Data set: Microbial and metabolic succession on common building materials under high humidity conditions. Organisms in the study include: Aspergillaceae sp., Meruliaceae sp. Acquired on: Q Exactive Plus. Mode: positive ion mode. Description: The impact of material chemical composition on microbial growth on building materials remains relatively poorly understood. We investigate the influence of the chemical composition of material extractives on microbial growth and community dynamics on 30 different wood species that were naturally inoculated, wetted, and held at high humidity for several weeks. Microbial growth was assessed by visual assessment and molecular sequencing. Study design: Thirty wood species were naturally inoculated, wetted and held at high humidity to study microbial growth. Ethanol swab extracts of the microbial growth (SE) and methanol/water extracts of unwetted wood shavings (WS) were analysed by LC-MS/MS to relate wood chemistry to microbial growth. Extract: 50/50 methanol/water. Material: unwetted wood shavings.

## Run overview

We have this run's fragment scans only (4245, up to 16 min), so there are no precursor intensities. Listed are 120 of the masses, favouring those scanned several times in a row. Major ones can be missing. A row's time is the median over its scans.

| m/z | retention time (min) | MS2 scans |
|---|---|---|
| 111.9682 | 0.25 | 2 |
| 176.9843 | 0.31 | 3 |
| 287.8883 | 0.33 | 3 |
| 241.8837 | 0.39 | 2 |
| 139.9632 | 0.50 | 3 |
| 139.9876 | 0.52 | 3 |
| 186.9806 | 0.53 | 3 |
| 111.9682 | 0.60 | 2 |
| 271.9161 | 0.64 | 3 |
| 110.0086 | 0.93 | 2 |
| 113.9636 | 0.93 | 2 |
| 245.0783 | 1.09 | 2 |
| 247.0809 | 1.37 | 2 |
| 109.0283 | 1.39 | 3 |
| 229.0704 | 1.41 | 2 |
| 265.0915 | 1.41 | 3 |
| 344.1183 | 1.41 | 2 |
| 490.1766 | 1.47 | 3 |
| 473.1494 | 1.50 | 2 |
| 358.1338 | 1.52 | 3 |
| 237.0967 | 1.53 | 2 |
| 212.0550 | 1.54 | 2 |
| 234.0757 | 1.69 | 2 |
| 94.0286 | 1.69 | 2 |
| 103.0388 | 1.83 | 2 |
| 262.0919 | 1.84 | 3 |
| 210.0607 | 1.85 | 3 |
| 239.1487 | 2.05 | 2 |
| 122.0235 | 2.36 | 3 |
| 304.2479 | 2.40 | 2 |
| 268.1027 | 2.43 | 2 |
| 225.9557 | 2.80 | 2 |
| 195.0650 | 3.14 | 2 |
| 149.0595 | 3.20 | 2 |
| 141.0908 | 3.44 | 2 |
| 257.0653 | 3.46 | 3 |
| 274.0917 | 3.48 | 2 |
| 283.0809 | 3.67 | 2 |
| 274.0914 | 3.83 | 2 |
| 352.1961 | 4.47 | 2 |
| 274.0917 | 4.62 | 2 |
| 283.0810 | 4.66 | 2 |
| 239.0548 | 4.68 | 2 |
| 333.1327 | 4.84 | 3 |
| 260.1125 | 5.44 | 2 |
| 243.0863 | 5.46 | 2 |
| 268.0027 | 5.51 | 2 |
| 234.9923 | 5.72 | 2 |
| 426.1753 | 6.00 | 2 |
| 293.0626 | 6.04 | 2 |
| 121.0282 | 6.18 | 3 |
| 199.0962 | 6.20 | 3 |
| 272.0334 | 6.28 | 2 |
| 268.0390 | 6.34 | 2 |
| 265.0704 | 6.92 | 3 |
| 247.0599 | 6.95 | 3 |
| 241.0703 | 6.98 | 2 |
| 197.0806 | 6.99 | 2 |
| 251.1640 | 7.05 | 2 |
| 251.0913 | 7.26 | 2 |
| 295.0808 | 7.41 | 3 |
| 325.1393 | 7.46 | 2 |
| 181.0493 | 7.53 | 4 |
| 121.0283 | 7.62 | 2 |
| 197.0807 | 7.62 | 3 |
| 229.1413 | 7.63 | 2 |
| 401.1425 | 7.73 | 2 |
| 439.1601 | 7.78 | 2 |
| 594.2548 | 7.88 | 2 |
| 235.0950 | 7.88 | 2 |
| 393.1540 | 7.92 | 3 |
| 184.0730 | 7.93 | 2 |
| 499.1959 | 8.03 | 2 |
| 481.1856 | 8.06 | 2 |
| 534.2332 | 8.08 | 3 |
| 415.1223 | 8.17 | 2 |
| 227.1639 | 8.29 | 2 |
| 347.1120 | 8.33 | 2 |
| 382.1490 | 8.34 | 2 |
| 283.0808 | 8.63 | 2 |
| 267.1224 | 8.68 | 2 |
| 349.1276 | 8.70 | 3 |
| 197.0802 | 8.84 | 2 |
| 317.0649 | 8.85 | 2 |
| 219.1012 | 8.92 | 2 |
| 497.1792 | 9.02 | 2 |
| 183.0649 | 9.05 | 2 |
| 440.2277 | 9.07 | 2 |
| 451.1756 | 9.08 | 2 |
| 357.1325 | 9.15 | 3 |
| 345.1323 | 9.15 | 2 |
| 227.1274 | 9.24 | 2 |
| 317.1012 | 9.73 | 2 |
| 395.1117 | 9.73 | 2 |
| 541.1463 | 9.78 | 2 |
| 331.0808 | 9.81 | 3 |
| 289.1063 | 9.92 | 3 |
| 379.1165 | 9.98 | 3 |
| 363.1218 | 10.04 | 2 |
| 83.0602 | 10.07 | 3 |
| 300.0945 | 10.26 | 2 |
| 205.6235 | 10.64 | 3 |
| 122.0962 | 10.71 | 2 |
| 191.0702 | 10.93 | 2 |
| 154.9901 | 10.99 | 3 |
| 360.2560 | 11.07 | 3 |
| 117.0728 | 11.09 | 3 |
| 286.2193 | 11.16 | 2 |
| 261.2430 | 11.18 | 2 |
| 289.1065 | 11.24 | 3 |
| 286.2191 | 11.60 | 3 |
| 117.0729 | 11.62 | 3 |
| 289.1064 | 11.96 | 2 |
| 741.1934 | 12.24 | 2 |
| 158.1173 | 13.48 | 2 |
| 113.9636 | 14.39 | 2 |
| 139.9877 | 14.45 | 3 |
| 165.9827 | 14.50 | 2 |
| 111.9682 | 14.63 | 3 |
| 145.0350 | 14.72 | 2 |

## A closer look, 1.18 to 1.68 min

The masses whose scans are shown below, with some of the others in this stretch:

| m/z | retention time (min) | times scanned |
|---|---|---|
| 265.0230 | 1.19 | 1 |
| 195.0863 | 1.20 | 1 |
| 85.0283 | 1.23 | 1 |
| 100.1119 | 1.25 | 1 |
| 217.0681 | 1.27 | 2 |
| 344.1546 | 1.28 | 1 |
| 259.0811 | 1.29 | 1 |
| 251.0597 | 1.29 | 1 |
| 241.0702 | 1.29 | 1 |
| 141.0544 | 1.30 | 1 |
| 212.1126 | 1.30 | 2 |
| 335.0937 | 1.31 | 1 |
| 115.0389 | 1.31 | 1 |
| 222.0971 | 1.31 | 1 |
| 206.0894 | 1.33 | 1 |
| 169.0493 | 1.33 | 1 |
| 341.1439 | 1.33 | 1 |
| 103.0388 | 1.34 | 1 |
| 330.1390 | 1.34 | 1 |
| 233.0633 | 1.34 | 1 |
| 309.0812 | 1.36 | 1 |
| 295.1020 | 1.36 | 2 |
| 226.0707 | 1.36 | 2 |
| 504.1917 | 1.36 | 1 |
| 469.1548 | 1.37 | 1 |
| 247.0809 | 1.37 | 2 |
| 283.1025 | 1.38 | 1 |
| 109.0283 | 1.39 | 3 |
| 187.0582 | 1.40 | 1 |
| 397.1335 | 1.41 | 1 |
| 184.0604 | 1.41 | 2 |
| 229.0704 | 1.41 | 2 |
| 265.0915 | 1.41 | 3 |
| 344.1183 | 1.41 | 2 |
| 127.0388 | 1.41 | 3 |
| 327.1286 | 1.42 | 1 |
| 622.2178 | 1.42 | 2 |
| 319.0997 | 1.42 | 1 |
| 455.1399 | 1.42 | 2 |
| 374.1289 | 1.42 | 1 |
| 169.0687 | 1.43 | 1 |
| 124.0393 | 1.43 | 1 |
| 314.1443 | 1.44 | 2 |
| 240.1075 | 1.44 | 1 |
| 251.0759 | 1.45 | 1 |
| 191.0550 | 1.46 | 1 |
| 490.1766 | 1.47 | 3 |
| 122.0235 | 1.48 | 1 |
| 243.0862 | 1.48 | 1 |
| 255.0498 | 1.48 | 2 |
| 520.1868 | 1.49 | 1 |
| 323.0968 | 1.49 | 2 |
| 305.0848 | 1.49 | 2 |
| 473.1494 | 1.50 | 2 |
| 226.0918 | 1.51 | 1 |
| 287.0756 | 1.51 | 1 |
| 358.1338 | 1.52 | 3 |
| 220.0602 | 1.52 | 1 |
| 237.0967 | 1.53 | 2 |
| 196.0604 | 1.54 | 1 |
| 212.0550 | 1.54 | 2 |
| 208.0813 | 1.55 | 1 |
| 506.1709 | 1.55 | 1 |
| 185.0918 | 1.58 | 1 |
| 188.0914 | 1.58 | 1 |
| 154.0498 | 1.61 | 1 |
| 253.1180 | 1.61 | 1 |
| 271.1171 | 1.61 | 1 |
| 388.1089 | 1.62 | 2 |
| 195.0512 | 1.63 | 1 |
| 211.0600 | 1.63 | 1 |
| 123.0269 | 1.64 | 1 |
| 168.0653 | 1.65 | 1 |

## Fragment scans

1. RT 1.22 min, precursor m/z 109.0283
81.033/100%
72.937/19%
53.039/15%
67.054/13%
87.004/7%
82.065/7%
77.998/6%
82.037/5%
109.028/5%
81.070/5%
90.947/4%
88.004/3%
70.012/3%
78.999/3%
Composition C6H5O2+; not identified further. May be an in-source fragment.
Fragment ions: 109.028: precursor; 81.033: C5H5O+ loss of CO; 53.039: C4H5+ loss of C2O2

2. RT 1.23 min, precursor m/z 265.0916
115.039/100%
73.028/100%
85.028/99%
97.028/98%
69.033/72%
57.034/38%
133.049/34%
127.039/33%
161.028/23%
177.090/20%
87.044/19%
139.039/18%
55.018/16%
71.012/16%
Composition C10H17O8+; not identified further.
Fragment ions: 139.039: C7H7O3+; 133.049: C5H9O4+; 127.039: C6H7O3+; 115.039: C5H7O3+; 97.028: C5H5O2+; 87.044: C4H7O2+; 85.028: C4H5O2+; 73.028: C3H5O2+; 71.012: C3H3O2+; 69.033: C4H5O+; 57.034: C3H5O+; 55.018: C3H3O+

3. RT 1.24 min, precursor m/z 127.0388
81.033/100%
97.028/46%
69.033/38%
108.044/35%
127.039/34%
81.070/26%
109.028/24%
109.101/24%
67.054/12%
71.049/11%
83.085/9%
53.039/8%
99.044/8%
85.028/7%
Composition C6H7O3+; not identified further. May be an in-source fragment.
Fragment ions: 127.039: precursor; 109.028: C6H5O2+ loss of H2O; 99.044: C5H7O2+ loss of CO; 97.028: C5H5O2+ loss of CH2O; 85.028: C4H5O2+ loss of C2H2O; 81.033: C5H5O+ loss of CH2O2; 71.049: C4H7O+ loss of C2O2; 69.033: C4H5O+ loss of C2H2O2; 53.039: C4H5+ loss of C2H2O3

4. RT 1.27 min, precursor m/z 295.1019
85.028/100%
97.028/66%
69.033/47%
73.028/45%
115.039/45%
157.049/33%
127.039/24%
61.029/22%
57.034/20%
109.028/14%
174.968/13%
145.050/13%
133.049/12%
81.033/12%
Composition C11H19O9+; not identified further.
Ranked candidates for C11H20O10 [M+H-H2O]+: Vicianose, OC1COC(OCC2OC(O)C(O)C(O)C2O)C(O)C1O 0.15; O=CC(O)C(O)C(O)COC1OC(CO)C(O)C(O)C1O 0.03; other 0.82
Fragment ions: 157.049: C7H9O4+; 145.050: C6H9O4+; 133.049: C5H9O4+; 127.039: C6H7O3+; 115.039: C5H7O3+; 109.028: C6H5O2+; 97.028: C5H5O2+; 85.028: C4H5O2+; 81.033: C5H5O+; 73.028: C3H5O2+; 69.033: C4H5O+; 61.029: C2H5O2+; 57.034: C3H5O+

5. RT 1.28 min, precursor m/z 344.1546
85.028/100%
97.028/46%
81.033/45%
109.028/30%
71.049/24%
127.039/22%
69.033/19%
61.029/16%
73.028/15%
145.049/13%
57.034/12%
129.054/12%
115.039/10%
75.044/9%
Likely formula C12H22O10 ([M+NH4]+, ion C12H26NO10+).
Fragment ions: 145.049: C6H9O4+; 129.054: C6H9O3+; 127.039: C6H7O3+; 115.039: C5H7O3+; 109.028: C6H5O2+; 97.028: C5H5O2+; 85.028: C4H5O2+; 81.033: C5H5O+; 75.044: C3H7O2+; 73.028: C3H5O2+; 71.049: C4H7O+; 69.033: C4H5O+; 61.029: C2H5O2+; 57.034: C3H5O+

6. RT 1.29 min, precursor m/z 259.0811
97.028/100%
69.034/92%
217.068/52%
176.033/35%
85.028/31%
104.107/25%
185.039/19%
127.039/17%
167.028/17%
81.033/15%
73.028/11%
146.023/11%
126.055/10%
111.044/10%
Composition C11H15O7+; not identified further.
Fragment ions: 127.039: C6H7O3+; 111.044: C6H7O2+; 97.028: C5H5O2+; 85.028: C4H5O2+; 81.033: C5H5O+; 73.028: C3H5O2+; 69.034: C4H5O+

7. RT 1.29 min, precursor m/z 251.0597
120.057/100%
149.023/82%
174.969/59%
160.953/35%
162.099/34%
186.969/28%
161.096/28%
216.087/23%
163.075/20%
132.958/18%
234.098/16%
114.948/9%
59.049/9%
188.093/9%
Best ion formula, uncertain: C10H11N4O2S+.

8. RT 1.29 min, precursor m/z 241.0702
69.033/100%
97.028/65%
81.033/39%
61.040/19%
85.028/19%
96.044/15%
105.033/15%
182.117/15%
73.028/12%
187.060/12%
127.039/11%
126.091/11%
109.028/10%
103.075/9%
Best ion formula, uncertain: C11H13O6+.
Fragment ions: 187.060: C8H11O5+ loss of C3H2O; 127.039: C6H7O3+; 109.028: C6H5O2+; 105.033: C7H5O+; 97.028: C5H5O2+; 85.028: C4H5O2+; 81.033: C5H5O+; 73.028: C3H5O2+; 69.033: C4H5O+

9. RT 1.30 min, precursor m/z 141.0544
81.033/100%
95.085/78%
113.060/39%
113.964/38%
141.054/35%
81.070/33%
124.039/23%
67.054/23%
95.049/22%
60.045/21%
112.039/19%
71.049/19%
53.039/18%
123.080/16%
Likely formula C7H8O3 ([M+H]+, ion C7H9O3+).
Fragment ions: 141.054: precursor; 113.060: C6H9O2+ loss of CO; 95.049: C6H7O+ loss of CH2O2; 81.033: C5H5O+ loss of C2H4O2; 71.049: C4H7O+ loss of C3H2O2; 67.054: C5H7+ loss of C2H2O3; 53.039: C4H5+ loss of C3H4O3

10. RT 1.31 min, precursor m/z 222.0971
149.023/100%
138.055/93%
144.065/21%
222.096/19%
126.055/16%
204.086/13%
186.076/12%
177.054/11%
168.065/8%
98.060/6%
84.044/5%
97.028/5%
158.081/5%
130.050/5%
Likely formula C8H15NO6 ([M+H]+, ion C8H16NO6+).
Ranked candidates for C8H15NO6 [M+H]+: O=C(O)C1CC(O)C(O)C(C(O)CO)N1 0.17; CC(NC(CCC(=O)O)C(=O)O)C(O)O (in silico) 0.03; other 0.80
Fragment ions: 222.096: precursor; 204.086: C8H14NO5+ loss of H2O; 186.076: C8H12NO4+ loss of 2 H2O; 168.065: C8H10NO3+ loss of 3 H2O; 158.081: C7H12NO3+ loss of CH2O2 + H2O; 144.065: C6H10NO3+ loss of C2H6O3; 138.055: C7H8NO2+; 130.050: C5H8NO3+ loss of C3H8O3; 126.055: C6H8NO2+; 98.060: C5H8NO+; 97.028: C5H5O2+; 84.044: C4H6NO+

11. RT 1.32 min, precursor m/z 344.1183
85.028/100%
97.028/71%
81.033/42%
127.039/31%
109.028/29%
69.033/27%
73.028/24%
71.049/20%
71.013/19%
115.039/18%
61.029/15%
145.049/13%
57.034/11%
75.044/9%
Likely formula C11H18O11 ([M+NH4]+, ion C11H22NO11+).
Fragment ions: 145.049: C6H9O4+; 127.039: C6H7O3+; 115.039: C5H7O3+; 109.028: C6H5O2+; 97.028: C5H5O2+; 85.028: C4H5O2+; 81.033: C5H5O+; 75.044: C3H7O2+; 73.028: C3H5O2+; 71.049: C4H7O+; 71.013: C3H3O2+; 69.033: C4H5O+; 61.029: C2H5O2+; 57.034: C3H5O+

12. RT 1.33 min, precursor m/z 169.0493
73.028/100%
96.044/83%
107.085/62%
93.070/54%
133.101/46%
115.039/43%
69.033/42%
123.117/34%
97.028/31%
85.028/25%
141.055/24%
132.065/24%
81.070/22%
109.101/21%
Likely formula C8H8O4 ([M+H]+, ion C8H9O4+).
Fragment ions: 141.055: C7H9O3+ loss of CO; 115.039: C5H7O3+ loss of C3H2O; 97.028: C5H5O2+ loss of C3H4O2; 85.028: C4H5O2+ loss of C4H4O2; 81.070: C6H9+ loss of C2O4; 73.028: C3H5O2+ loss of C5H4O2; 69.033: C4H5O+

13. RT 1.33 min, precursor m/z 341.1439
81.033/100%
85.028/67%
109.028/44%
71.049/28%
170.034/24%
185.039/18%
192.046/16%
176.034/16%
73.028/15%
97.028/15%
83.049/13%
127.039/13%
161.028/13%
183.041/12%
Likely formula C13H24O10 ([M+H]+, ion C13H25O10+).
Fragment ions: 127.039: C6H7O3+; 109.028: C6H5O2+; 97.028: C5H5O2+; 85.028: C4H5O2+; 83.049: C5H7O+; 81.033: C5H5O+; 73.028: C3H5O2+; 71.049: C4H7O+

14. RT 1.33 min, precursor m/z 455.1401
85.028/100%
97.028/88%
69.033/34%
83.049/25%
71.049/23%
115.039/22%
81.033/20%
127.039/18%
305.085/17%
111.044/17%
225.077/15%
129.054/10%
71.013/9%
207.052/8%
Composition C17H27O14+; not identified further. Class: Organooxygen compounds.
Ranked candidates for C17H28O15 [M+H-H2O]+: CC1OC(OC2C(OC3C(C(=O)O)OC(O)C(O)C3O)OCC(O)C2O)C(O)C(O)C1O 0.25; other 0.75
Fragment ions: 305.085: C12H17O9+; 225.077: C11H13O5+; 129.054: C6H9O3+; 127.039: C6H7O3+; 115.039: C5H7O3+; 111.044: C6H7O2+; 97.028: C5H5O2+; 85.028: C4H5O2+; 83.049: C5H7O+; 81.033: C5H5O+; 71.049: C4H7O+; 71.013: C3H3O2+; 69.033: C4H5O+

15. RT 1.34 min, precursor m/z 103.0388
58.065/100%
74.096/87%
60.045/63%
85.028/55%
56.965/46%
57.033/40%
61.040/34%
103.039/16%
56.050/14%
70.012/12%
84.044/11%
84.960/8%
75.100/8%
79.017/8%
Likely formula C4H6O3 ([M+H]+, ion C4H7O3+).

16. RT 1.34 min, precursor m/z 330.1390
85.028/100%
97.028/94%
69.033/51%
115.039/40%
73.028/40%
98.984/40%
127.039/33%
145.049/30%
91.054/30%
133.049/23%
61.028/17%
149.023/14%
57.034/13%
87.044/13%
Best ion formula, uncertain: C11H24NO10+.
Fragment ions: 149.023: C8H5O3+; 145.049: C6H9O4+; 133.049: C5H9O4+; 127.039: C6H7O3+; 115.039: C5H7O3+; 97.028: C5H5O2+; 91.054: C7H7+; 87.044: C4H7O2+; 85.028: C4H5O2+; 73.028: C3H5O2+; 69.033: C4H5O+; 61.028: C2H5O2+; 57.034: C3H5O+

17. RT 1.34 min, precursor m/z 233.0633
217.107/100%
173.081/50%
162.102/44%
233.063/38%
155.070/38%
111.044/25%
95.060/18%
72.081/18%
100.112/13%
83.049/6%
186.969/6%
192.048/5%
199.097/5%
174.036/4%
Best ion formula, uncertain: C7H14NaO7+. Another ion of the same compound would help confirm this. Much of the strong signal is not assigned to this ion.

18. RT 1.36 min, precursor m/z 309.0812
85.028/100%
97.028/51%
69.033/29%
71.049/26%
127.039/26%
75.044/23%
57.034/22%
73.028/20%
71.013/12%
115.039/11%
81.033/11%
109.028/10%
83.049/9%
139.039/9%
Elutes with scan 11, and the two masses fit one molecule, C11H18O11, as [M+NH4]+ there and [M+H-H2O]+ here. That would make the ion C11H17O10+.
Fragment ions: 139.039: C7H7O3+; 127.039: C6H7O3+; 115.039: C5H7O3+; 109.028: C6H5O2+; 97.028: C5H5O2+; 85.028: C4H5O2+; 83.049: C5H7O+; 81.033: C5H5O+; 75.044: C3H7O2+; 73.028: C3H5O2+; 71.049: C4H7O+; 71.013: C3H3O2+; 69.033: C4H5O+; 57.034: C3H5O+

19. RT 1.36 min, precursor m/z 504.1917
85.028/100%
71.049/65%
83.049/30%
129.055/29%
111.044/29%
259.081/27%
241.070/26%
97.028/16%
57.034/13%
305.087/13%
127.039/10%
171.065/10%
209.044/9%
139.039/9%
Likely formula C18H30O15 ([M+NH4]+, ion C18H34NO15+).
Fragment ions: 259.081: C11H15O7+; 241.070: C11H13O6+; 209.044: C10H9O5+; 171.065: C8H11O4+; 139.039: C7H7O3+; 129.055: C6H9O3+; 127.039: C6H7O3+; 111.044: C6H7O2+; 97.028: C5H5O2+; 85.028: C4H5O2+; 83.049: C5H7O+; 71.049: C4H7O+; 57.034: C3H5O+

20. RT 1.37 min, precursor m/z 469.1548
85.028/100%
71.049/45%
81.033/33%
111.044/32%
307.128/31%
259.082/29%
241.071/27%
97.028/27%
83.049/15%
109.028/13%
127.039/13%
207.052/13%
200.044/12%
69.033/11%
Elutes with scan 19, and together they fit one molecule, C18H30O15, as [M+NH4]+ there and [M+H-H2O]+ here. So this ion is probably C18H29O14+.
Fragment ions: 259.082: C11H15O7+; 241.071: C11H13O6+; 127.039: C6H7O3+; 111.044: C6H7O2+; 109.028: C6H5O2+; 97.028: C5H5O2+; 85.028: C4H5O2+; 83.049: C5H7O+; 81.033: C5H5O+; 71.049: C4H7O+; 69.033: C4H5O+

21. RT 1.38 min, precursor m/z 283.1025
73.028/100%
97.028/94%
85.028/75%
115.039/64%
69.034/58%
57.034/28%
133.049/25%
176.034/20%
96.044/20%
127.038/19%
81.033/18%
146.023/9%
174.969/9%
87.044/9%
Likely formula C10H18O9 ([M+H]+, ion C10H19O9+).
Fragment ions: 133.049: C5H9O4+; 127.038: C6H7O3+; 115.039: C5H7O3+; 97.028: C5H5O2+; 87.044: C4H7O2+; 85.028: C4H5O2+; 81.033: C5H5O+; 73.028: C3H5O2+; 69.034: C4H5O+; 57.034: C3H5O+

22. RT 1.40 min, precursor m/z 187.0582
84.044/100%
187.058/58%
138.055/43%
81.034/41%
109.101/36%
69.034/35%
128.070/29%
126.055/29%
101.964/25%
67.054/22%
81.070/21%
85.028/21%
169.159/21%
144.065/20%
Best ion formula, uncertain: C6H12NaO5+. This spectrum alone may not be enough to confirm it. Much of the strong signal is not assigned to this ion.

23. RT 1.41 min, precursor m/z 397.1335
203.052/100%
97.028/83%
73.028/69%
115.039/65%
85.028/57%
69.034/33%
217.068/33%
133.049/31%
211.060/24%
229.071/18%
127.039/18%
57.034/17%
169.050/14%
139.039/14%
Losses from the precursor: C12H20O10 to 73.028. By mass alone: 139.039 C7H7O3+, 127.039 C6H7O3+, 115.039 C5H7O3+, 85.028 C4H5O2+, 73.028 C3H5O2+, 57.034 C3H5O+. Formula: undetermined. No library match.

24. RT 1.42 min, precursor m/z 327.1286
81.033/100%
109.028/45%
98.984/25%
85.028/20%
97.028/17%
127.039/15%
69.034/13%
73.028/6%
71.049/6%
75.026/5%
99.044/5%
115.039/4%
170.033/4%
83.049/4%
Likely formula C12H22O10 ([M+H]+, ion C12H23O10+). Class: Organooxygen compounds.
Fragment ions: 127.039: C6H7O3+; 115.039: C5H7O3+; 109.028: C6H5O2+; 99.044: C5H7O2+; 97.028: C5H5O2+; 85.028: C4H5O2+; 81.033: C5H5O+; 73.028: C3H5O2+; 71.049: C4H7O+; 69.034: C4H5O+

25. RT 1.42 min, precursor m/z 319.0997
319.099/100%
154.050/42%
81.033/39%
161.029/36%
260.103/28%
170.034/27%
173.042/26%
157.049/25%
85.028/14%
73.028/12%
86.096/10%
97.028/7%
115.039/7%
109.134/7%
Losses from the precursor: C6H10O4 to 173.042. By mass alone: 115.039 C5H7O3+, 86.096 C5H12N+, 85.028 C4H5O2+, 73.028 C3H5O2+. Possible markers: 86.096 (leucine or isoleucine immonium). Formula: undetermined. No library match.

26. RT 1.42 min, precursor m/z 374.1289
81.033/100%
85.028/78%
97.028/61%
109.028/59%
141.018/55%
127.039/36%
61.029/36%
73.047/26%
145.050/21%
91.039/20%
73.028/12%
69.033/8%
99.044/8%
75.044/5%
Likely formula C12H20O12 ([M+NH4]+, ion C12H24NO12+).
Ranked candidates for C12H20O12 [M+NH4]+: Glca-gal, O=C(O)C1OC(OC2C(O)C(O)OC(CO)C2O)C(O)C(O)C1O 0.07; 4-O-Glucopyranuronosyl-galactose, O=C(O)C1OC(OC2C(CO)OC(O)C(O)C2O)C(O)C(O)C1O 0.04; other 0.89
Fragment ions: 145.050: C6H9O4+; 141.018: C6H5O4+; 127.039: C6H7O3+; 109.028: C6H5O2+; 99.044: C5H7O2+; 97.028: C5H5O2+; 91.039: C3H7O3+; 85.028: C4H5O2+; 81.033: C5H5O+; 75.044: C3H7O2+; 73.028: C3H5O2+; 69.033: C4H5O+; 61.029: C2H5O2+

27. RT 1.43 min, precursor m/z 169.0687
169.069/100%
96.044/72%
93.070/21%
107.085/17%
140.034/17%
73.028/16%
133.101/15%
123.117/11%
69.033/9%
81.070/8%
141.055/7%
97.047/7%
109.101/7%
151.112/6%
Best ion formula, uncertain: C8H10NO3+. The selected precursor is its M+1 isotope peak.

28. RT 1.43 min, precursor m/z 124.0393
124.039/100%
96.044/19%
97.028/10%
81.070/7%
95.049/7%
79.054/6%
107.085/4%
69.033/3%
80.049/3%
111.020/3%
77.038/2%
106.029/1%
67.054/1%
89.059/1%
[M+H]+ of C6H5NO2; best candidate, uncertain: nicotinic acid, O=C(O)c1cccnc1.
Ranked candidates for C6H5NO2 [M+H]+: nicotinic acid, O=C(O)c1cccnc1 0.70; Isonicotinic acid, O=C(O)c1ccncc1 0.07; other 0.23
Fragment ions: 124.039: precursor; 106.029: C6H4NO+ loss of H2O; 97.028: C5H5O2+ loss of HCN; 96.044: C5H6NO+ loss of CO; 80.049: C5H6N+ loss of CO2; 69.033: C4H5O+ loss of C2HNO

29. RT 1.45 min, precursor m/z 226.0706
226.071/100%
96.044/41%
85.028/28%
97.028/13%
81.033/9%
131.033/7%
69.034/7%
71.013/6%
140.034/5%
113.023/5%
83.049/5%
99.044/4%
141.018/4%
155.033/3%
Composition C10H12NO5+; not identified further. A better scan would help confirm this.
Fragment ions: 226.071: precursor; 155.033: C7H7O4+ loss of C3H5NO; 141.018: C6H5O4+ loss of C4H7NO; 140.034: C6H6NO3+ loss of C4H6O2; 131.033: C5H7O4+ loss of C5H5NO; 113.023: C5H5O3+; 99.044: C5H7O2+; 97.028: C5H5O2+; 96.044: C5H6NO+; 85.028: C4H5O2+; 83.049: C5H7O+; 81.033: C5H5O+; 71.013: C3H3O2+; 69.034: C4H5O+

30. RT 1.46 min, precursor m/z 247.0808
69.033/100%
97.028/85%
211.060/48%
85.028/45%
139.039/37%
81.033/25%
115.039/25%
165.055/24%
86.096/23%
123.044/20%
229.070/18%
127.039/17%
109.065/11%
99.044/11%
Formula only (level 4): ion C10H15O7+; adduct uncertain.
Fragment ions: 229.070: C10H13O6+ loss of H2O; 211.060: C10H11O5+ loss of 2 H2O; 165.055: C9H9O3+; 139.039: C7H7O3+; 127.039: C6H7O3+; 123.044: C7H7O2+; 115.039: C5H7O3+; 109.065: C7H9O+; 99.044: C5H7O2+; 97.028: C5H5O2+; 85.028: C4H5O2+; 81.033: C5H5O+; 69.033: C4H5O+

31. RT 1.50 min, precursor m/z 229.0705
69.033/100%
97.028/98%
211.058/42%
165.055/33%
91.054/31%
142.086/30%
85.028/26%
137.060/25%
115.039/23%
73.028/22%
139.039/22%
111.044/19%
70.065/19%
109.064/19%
Losses from the precursor: CH2O2 + H2O to 165.055, C5H8O4 to 97.028. By mass alone: 115.039 C5H7O3+, 91.054 C7H7+, 85.028 C4H5O2+, 73.028 C3H5O2+, 70.065 C4H8N+. Possible markers: 91.054 (benzyl or tropylium), 70.065 (proline immonium). Formula: undetermined. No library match.

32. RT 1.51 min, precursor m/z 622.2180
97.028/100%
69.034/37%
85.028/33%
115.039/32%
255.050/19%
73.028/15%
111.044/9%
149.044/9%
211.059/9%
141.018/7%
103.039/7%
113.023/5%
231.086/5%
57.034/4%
Likely formula C22H36O19 ([M+NH4]+, ion C22H40NO19+).
Fragment ions: 255.050: C11H11O7+; 231.086: C10H15O6+; 211.059: C10H11O5+; 149.044: C5H9O5+; 141.018: C6H5O4+; 115.039: C5H7O3+; 113.023: C5H5O3+; 111.044: C6H7O2+; 103.039: C4H7O3+; 97.028: C5H5O2+; 85.028: C4H5O2+; 73.028: C3H5O2+; 69.034: C4H5O+; 57.034: C3H5O+

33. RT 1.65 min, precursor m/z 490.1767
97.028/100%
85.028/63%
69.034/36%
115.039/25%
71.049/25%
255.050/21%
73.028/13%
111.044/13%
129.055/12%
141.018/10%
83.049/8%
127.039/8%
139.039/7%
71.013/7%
[M+NH4]+ of C17H28O15; a weak lead is CC1OC(OC2C(OC3C(O)OC(C(=O)O)C(O)C3O)OCC(O)C2O)C(O)C(O)C1O or something close to it.
Ranked candidates for C17H28O15 [M+NH4]+: CC1OC(OC2C(OC3C(C(=O)O)OC(O)C(O)C3O)OCC(O)C2O)C(O)C(O)C1O 0.07; CC1OC(OC2C(OC3C(O)OC(C(=O)O)C(O)C3O)OCC(O)C2O)C(O)C(O)C1O 0.07; CC1OC(OC2C(OC3C(O)C(O)OC(C(=O)O)C3O)OCC(O)C2O)C(O)C(O)C1O 0.06; other 0.80
Fragment ions: 255.050: C11H11O7+; 141.018: C6H5O4+; 139.039: C7H7O3+; 129.055: C6H9O3+; 127.039: C6H7O3+; 115.039: C5H7O3+; 111.044: C6H7O2+; 97.028: C5H5O2+; 85.028: C4H5O2+; 83.049: C5H7O+; 73.028: C3H5O2+; 71.049: C4H7O+; 71.013: C3H3O2+; 69.034: C4H5O+

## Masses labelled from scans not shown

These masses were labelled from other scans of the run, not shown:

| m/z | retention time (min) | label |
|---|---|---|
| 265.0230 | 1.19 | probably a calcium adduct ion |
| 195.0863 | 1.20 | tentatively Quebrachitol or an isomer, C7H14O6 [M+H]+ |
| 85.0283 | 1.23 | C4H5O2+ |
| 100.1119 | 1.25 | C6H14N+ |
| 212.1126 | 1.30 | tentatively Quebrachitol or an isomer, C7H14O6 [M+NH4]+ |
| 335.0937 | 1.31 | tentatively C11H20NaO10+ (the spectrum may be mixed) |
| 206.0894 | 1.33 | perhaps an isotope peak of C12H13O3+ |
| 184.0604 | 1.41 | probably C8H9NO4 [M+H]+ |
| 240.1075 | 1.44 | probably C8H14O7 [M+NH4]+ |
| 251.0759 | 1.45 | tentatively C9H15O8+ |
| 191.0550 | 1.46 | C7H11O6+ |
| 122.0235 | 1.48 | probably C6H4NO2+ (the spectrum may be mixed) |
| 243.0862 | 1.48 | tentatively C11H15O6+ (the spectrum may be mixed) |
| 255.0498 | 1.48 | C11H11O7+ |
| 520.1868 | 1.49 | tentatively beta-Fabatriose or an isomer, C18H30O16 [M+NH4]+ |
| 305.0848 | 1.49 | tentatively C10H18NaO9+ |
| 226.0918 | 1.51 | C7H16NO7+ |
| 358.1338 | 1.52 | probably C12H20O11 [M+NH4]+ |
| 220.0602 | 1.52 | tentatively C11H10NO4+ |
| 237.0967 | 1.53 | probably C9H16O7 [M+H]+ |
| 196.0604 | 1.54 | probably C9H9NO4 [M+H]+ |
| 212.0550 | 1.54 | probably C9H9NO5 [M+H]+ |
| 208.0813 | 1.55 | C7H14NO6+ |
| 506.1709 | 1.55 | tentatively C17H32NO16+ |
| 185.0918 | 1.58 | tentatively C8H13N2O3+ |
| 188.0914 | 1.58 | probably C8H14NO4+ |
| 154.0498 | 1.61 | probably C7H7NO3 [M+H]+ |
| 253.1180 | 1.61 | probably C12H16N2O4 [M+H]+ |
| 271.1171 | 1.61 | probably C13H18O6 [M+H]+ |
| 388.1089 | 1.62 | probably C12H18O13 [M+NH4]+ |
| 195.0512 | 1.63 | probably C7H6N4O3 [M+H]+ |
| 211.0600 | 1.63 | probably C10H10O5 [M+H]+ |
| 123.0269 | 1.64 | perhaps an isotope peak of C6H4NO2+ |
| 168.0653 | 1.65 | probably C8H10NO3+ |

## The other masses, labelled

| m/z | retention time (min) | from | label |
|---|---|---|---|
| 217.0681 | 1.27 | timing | probably [M+Na]+ of the molecule that gives 195.0863 (tentatively Quebrachitol or an isomer) |
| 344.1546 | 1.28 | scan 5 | probably C12H22O10 [M+NH4]+ |
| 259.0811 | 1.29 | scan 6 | C11H15O7+ |
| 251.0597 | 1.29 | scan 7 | tentatively C10H11N4O2S+ |
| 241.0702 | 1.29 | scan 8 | tentatively C11H13O6+ |
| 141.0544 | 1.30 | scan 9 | probably C7H8O3 [M+H]+ |
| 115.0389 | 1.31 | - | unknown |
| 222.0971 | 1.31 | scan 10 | probably C8H15NO6 [M+H]+ |
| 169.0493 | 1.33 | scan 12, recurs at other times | probably C8H8O4 [M+H]+ (perhaps background, or a peak's tail) |
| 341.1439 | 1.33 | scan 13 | probably C13H24O10 [M+H]+ |
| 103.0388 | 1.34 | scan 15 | probably C4H6O3 [M+H]+ |
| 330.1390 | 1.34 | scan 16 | tentatively C11H24NO10+ |
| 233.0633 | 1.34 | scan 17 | tentatively C7H14NaO7+ (the spectrum may be mixed) |
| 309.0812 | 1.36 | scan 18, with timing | probably [M+H-H2O]+ of the molecule that gives 344.1183 (C11H18O11) |
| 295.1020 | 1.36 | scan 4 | C11H19O9+ |
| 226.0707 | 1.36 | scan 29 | probably C10H12NO5+ |
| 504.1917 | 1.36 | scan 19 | probably C18H30O15 [M+NH4]+ |
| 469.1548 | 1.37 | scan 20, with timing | probably [M+H-H2O]+ of the molecule that gives 504.1917 (C18H30O15) |
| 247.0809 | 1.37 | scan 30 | C10H15O7+ |
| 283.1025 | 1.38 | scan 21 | probably C10H18O9 [M+H]+ |
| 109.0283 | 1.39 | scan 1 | C6H5O2+ |
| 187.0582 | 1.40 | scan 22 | tentatively C6H12NaO5+ (the spectrum may be mixed) |
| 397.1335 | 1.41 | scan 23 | unknown |
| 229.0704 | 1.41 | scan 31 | unknown |
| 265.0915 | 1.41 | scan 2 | C10H17O8+ |
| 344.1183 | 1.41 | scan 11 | probably C11H18O11 [M+NH4]+ |
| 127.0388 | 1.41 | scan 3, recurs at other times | C6H7O3+ (perhaps background, or a peak's tail) |
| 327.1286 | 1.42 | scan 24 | probably C12H22O10 [M+H]+ |
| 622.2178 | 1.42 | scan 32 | probably C22H36O19 [M+NH4]+ |
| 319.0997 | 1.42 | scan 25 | unknown |
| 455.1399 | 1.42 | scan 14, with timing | probably [M+H-H2O]+ of the molecule that gives 490.1766 (C17H28O15) |
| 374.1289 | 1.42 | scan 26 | probably C12H20O12 [M+NH4]+ |
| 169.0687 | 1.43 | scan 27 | perhaps an isotope peak of C8H10NO3+ |
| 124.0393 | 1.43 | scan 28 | tentatively nicotinic acid, C6H5NO2 [M+H]+ |
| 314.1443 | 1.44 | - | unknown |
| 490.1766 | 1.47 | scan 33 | tentatively CC1OC(OC2C(OC3C(O)OC(C(=O)O)C(O)C3O)OCC(O)C2O)C(O)C(O)C1O or an isomer, C17H28O15 [M+NH4]+ |
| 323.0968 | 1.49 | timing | probably [M+H-H2O]+ of the molecule that gives 358.1338 (C12H20O11) |
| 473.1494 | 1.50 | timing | probably [M+H]+ of the molecule that gives 490.1766 (C17H28O15) |
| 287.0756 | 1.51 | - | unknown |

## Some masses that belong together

- At 1.20 min, 2 masses probably come from one molecule, tentatively Quebrachitol or an isomer (C7H14O6): 195.0863 [M+H]+ and 217.0681 [M+Na]+.
- At 1.36 min, 2 masses probably come from one molecule, C18H30O15: 504.1917 [M+NH4]+ and 469.1548 [M+H-H2O]+.
- At 1.41 min, 2 masses probably come from one molecule, C11H18O11: 344.1183 [M+NH4]+ and 309.0812 [M+H-H2O]+.
- At 1.47 min, 3 masses probably come from one molecule, tentatively CC1OC(OC2C(OC3C(O)OC(C(=O)O)C(O)C3O)OCC(O)C2O)C(O)C(O)C1O or an isomer (C17H28O15): 490.1766 [M+NH4]+, 473.1494 [M+H]+ and 455.1399 [M+H-H2O]+.
- At 1.52 min, 2 masses probably come from one molecule, C12H20O11: 358.1338 [M+NH4]+ and 323.0968 [M+H-H2O]+.